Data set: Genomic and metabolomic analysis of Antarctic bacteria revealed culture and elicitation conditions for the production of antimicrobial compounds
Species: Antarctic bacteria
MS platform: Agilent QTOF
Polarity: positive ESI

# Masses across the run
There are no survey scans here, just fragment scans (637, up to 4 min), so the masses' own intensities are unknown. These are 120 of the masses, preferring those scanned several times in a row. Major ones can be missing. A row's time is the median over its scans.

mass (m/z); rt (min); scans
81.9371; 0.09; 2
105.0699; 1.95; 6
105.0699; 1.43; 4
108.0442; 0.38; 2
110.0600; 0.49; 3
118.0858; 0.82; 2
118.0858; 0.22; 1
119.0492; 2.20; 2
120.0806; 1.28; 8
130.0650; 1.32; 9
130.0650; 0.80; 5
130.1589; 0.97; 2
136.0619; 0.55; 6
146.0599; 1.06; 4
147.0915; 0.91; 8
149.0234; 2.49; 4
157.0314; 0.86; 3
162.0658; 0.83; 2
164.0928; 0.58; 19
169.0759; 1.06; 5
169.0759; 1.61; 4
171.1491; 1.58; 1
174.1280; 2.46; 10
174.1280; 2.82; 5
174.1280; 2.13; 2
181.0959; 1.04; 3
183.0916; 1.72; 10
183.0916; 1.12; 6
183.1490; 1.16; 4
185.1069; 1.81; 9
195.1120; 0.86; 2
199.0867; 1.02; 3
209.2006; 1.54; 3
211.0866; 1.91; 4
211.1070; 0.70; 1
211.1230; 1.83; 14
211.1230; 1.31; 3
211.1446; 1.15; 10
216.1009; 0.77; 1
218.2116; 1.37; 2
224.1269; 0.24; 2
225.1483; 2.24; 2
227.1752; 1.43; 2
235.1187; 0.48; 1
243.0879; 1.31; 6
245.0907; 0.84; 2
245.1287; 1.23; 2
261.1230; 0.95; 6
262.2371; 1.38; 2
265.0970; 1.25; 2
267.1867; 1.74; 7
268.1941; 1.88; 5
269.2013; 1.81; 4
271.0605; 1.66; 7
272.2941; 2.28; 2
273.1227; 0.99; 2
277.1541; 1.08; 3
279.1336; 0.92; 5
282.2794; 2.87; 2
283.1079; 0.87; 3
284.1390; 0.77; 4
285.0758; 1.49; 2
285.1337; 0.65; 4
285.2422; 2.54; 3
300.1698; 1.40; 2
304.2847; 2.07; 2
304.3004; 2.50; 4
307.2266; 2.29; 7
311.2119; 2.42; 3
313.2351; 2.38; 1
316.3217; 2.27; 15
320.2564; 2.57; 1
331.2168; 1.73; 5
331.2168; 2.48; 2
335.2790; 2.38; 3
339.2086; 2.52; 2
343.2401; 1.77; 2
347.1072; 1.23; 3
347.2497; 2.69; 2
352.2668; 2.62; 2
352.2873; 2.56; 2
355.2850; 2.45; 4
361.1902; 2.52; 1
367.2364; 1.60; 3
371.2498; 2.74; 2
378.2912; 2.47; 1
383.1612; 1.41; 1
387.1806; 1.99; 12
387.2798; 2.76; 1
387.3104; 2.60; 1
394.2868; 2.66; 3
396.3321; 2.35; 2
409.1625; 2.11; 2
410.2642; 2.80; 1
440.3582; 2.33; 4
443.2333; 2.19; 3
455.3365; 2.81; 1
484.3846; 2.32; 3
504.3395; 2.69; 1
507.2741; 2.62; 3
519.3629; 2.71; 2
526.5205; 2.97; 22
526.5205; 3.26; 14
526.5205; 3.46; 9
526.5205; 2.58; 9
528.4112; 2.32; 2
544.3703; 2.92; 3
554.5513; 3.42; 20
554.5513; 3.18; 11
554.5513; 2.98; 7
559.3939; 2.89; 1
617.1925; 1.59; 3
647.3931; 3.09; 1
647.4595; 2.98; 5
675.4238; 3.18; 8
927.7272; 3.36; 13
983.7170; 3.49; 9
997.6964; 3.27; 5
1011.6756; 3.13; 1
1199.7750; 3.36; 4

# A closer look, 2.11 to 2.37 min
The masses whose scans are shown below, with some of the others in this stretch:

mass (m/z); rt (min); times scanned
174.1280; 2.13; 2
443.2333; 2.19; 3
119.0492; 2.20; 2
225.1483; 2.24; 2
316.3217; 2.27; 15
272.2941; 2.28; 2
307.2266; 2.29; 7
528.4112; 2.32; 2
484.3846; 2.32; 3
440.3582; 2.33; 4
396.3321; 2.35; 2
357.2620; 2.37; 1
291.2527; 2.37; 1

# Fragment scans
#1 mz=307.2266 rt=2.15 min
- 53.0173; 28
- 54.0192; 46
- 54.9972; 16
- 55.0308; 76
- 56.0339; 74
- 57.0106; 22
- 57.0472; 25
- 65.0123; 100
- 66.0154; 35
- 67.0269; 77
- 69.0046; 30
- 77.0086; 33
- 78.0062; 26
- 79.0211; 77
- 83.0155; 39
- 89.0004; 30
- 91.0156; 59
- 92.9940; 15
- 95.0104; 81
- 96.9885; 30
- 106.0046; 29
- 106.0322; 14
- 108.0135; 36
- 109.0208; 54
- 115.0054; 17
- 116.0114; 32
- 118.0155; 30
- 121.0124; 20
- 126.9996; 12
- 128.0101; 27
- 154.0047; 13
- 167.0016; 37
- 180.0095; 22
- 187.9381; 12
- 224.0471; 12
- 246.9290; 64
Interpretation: Ion formula probably C19H31O3+. A better scan would help confirm this. Much of the strong signal is not assigned to this ion.

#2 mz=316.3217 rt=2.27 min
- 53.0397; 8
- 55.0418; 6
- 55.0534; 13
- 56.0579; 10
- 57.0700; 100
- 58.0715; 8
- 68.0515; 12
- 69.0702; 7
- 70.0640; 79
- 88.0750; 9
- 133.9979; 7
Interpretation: [M+H]+ of C19H41NO2; a weak lead is 2-[2-hydroxyethyl(pentadecyl)amino]ethanol, CCCCCCCCCCCCCCCN(CCO)CCO or something close to it.
Annotated peaks: 88.0750 = C4H10NO+ | 70.0640 = C4H8N+ | 69.0702 = C5H9+ | 57.0700 = C4H9+ | 55.0534 = C4H7+ | 53.0397 = C4H5+

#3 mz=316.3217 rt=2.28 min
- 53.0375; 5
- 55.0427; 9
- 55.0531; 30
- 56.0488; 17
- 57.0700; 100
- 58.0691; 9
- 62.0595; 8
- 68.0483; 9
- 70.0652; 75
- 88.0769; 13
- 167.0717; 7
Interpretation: [M+H]+ of C19H41NO2; a weak lead is 2-[2-hydroxyethyl(pentadecyl)amino]ethanol, CCCCCCCCCCCCCCCN(CCO)CCO or something close to it.
Annotated peaks: 88.0769 = C4H10NO+ | 70.0652 = C4H8N+ | 68.0483 = C4H6N+ | 62.0595 = C2H8NO+ | 57.0700 = C4H9+ | 56.0488 = C3H6N+ | 55.0531 = C4H7+ | 53.0375 = C4H5+

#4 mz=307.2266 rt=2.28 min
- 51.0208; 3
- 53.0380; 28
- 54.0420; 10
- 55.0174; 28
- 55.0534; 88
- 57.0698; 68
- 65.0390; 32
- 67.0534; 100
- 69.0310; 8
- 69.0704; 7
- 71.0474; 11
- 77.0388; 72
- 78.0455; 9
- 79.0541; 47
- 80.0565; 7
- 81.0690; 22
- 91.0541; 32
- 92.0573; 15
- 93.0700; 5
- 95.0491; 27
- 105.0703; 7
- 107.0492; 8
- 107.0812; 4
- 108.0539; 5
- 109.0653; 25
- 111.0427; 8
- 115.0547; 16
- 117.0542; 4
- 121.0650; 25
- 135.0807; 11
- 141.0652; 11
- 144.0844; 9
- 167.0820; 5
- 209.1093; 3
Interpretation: Ion C19H31O3+, likely [M+H]+ of C19H30O3; structure open.
Candidates for C19H30O3 [M+H]+, with the chance of each: Oxandrolone, CC12COC(=O)CC1CCC1C2CCC2(C)C1CCC2(C)O 6% | 9-(3-methyl-5-pentylfuran-2-yl)non-8-enoic acid, CCCCCc1cc(C)c(C=CCCCCCCC(=O)O)o1 6% | none of these 88%
Annotated peaks: 135.0807 = C9H11O+ | 121.0650 = C8H9O+ | 115.0547 = C9H7+ | 111.0427 = C6H7O2+ | 109.0653 = C7H9O+ | 107.0492 = C7H7O+ | 105.0703 = C8H9+ | 95.0491 = C6H7O+ | 93.0700 = C7H9+ | 91.0541 = C7H7+ | 81.0690 = C6H9+ | 79.0541 = C6H7+ | 77.0388 = C6H5+ | 71.0474 = C4H7O+ | 69.0704 = C5H9+ | 67.0534 = C5H7+ | 65.0390 = C5H5+ | 57.0698 = C4H9+ | 55.0534 = C4H7+ | 55.0174 = C3H3O+ | 53.0380 = C4H5+

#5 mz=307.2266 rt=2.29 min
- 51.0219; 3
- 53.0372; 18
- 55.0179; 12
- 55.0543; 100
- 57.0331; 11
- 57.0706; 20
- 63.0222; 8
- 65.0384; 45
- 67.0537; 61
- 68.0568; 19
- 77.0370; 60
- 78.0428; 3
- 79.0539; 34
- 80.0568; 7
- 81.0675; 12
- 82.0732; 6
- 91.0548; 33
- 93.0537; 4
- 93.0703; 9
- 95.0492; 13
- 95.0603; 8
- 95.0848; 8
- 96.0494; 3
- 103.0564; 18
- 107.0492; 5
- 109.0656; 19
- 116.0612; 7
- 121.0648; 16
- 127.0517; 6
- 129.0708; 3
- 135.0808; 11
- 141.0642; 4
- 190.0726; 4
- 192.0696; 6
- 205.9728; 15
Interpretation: Ion C19H31O3+, likely [M+H]+ of C19H30O3; structure open.
Candidates for C19H30O3 [M+H]+, with the chance of each: Oxandrolone, CC12COC(=O)CC1CCC1C2CCC2(C)C1CCC2(C)O 6% | 9-(3-methyl-5-pentylfuran-2-yl)non-8-enoic acid, CCCCCc1cc(C)c(C=CCCCCCCC(=O)O)o1 6% | none of these 88%
Annotated peaks: 135.0808 = C9H11O+ | 121.0648 = C8H9O+ | 109.0656 = C7H9O+ | 107.0492 = C7H7O+ | 95.0848 = C7H11+ | 95.0492 = C6H7O+ | 93.0703 = C7H9+ | 91.0548 = C7H7+ | 79.0539 = C6H7+ | 77.0370 = C6H5+ | 67.0537 = C5H7+ | 65.0384 = C5H5+ | 63.0222 = C5H3+ | 57.0706 = C4H9+ | 57.0331 = C3H5O+ | 55.0543 = C4H7+ | 55.0179 = C3H3O+ | 53.0372 = C4H5+

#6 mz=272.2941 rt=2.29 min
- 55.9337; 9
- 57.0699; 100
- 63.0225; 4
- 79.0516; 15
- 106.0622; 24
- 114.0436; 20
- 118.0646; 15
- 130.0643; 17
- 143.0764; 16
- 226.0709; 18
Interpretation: Ion formula probably C17H38NO+. A better scan would help confirm this.

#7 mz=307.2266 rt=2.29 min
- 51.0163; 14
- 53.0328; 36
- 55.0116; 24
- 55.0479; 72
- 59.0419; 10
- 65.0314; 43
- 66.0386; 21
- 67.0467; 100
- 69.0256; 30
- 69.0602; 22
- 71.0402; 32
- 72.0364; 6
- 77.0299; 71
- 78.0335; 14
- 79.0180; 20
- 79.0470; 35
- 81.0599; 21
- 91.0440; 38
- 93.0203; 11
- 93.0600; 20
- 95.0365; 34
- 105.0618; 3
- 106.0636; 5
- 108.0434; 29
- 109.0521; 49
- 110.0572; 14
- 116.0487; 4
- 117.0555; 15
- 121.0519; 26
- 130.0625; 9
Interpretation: Ion formula C19H31O3+; adduct and structure open. A better scan would help confirm this. Much of the strong signal is not assigned to this ion.

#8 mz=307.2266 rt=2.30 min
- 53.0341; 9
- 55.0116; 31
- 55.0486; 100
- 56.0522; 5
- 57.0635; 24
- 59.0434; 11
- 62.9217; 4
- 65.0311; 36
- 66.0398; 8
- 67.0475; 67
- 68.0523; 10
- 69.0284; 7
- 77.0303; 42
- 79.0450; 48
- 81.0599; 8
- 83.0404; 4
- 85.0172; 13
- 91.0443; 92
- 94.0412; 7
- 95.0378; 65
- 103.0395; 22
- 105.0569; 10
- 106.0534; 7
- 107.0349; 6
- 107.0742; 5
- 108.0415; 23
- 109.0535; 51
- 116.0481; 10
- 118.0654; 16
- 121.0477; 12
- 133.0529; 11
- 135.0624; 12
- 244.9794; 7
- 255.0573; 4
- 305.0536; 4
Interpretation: Ion formula C19H31O3+; adduct and structure open. A better scan would help confirm this. Much of the strong signal is not assigned to this ion.

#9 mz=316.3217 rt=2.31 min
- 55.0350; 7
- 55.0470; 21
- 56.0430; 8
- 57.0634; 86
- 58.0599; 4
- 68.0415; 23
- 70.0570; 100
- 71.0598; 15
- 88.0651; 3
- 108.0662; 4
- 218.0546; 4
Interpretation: Ion formula probably C19H42NO2+. A better scan would help confirm this. Much of the strong signal is not assigned to this ion.

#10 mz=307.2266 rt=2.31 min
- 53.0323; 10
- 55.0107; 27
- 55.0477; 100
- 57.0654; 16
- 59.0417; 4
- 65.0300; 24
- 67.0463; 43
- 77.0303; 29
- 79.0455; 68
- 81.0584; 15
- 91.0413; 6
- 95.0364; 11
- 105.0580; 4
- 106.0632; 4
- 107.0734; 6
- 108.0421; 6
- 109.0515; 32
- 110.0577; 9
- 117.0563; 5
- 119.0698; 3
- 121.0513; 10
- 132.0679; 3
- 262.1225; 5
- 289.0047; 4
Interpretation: Ion formula C19H31O3+; adduct and structure open. A better scan would help confirm this. Much of the strong signal is not assigned to this ion.

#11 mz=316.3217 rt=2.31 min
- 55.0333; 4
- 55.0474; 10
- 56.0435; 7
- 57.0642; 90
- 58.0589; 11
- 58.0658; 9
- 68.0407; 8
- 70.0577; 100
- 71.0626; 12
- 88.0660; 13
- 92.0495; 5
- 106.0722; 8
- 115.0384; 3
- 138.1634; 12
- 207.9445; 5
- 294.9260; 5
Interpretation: Ion formula probably C19H42NO2+. A better scan would help confirm this. Much of the strong signal is not assigned to this ion.

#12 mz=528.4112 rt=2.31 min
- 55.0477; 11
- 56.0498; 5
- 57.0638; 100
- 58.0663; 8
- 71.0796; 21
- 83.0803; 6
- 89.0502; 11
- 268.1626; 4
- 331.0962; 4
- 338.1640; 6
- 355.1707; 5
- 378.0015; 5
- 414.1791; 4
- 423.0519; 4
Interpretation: Ion formula probably C26H58NO9+. A better scan would help confirm this. Much of the strong signal is not assigned to this ion.

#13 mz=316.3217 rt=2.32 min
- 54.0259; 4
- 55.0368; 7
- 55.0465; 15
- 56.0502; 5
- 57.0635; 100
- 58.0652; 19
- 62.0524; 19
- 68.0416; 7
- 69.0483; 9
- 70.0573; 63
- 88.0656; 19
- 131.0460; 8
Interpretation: Ion formula probably C19H42NO2+. A better scan would help confirm this. Much of the strong signal is not assigned to this ion.

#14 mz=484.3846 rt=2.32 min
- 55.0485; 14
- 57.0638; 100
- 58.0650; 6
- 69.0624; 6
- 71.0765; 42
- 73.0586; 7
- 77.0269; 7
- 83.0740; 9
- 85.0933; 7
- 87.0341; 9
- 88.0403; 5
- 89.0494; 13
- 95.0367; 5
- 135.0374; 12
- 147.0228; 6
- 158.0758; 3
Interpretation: Ion formula probably C24H54NO8+. A better scan would help confirm this. Much of the strong signal is not assigned to this ion.

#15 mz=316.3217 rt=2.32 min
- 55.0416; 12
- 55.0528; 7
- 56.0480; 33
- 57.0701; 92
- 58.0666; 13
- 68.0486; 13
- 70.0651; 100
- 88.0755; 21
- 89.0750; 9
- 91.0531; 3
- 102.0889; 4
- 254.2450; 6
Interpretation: [M+H]+ of C19H41NO2; a weak lead is 2-[2-hydroxyethyl(pentadecyl)amino]ethanol, CCCCCCCCCCCCCCCN(CCO)CCO or something close to it.
Annotated peaks: 254.2450 = C16H32NO+ | 88.0755 = C4H10NO+ | 70.0651 = C4H8N+ | 68.0486 = C4H6N+ | 58.0666 = C3H8N+ | 57.0701 = C4H9+ | 56.0480 = C3H6N+ | 55.0528 = C4H7+

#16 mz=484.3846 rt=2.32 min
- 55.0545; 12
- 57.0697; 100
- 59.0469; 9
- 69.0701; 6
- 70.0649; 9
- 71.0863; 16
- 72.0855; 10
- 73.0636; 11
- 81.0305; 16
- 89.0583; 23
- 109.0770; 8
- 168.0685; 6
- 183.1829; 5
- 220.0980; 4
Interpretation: Ion C24H54NO8+, likely [M+NH4]+ of C24H50O8; structure open.
Candidates for C24H50O8 [M+NH4]+, with the chance of each: CCCCCCCCCCOCCOCCOCCOCCOCCOCCOCCO 50% | CC(C)CCCCCCCOCCOCCOCCOCCOCCOCCOCCO 5% | CCCCCCCCOCCOCCOCCOCCOCCOCCOCCOCC 4% | none of these 41%
Annotated peaks: 89.0583 = C4H9O2+ | 73.0636 = C4H9O+ | 71.0863 = C5H11+ | 69.0701 = C5H9+ | 57.0697 = C4H9+ | 55.0545 = C4H7+

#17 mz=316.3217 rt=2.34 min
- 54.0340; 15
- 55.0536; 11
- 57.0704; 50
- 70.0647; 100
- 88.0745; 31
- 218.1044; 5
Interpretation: Ion formula C19H42NO2+; adduct and structure open.
Annotated peaks: 57.0704 = C4H9+ | 55.0536 = C4H7+

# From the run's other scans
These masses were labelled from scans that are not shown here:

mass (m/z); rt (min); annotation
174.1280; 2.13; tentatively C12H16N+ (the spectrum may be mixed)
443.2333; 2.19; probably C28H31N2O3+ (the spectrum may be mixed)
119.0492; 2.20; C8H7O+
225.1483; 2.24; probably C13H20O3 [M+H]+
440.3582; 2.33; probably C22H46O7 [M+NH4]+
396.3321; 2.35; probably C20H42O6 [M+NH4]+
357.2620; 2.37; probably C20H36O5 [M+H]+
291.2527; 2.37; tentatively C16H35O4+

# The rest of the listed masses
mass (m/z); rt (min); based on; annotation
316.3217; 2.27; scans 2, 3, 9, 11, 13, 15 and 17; tentatively 2-[2-hydroxyethyl(pentadecyl)amino]ethanol or an isomer, C19H41NO2 [M+H]+, usually a lab contaminant
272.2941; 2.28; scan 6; tentatively C17H38NO+
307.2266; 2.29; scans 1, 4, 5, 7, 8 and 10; probably C19H30O3 [M+H]+
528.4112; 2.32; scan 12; tentatively C26H58NO9+ (the spectrum may be mixed)
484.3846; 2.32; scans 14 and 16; probably C24H50O8 [M+NH4]+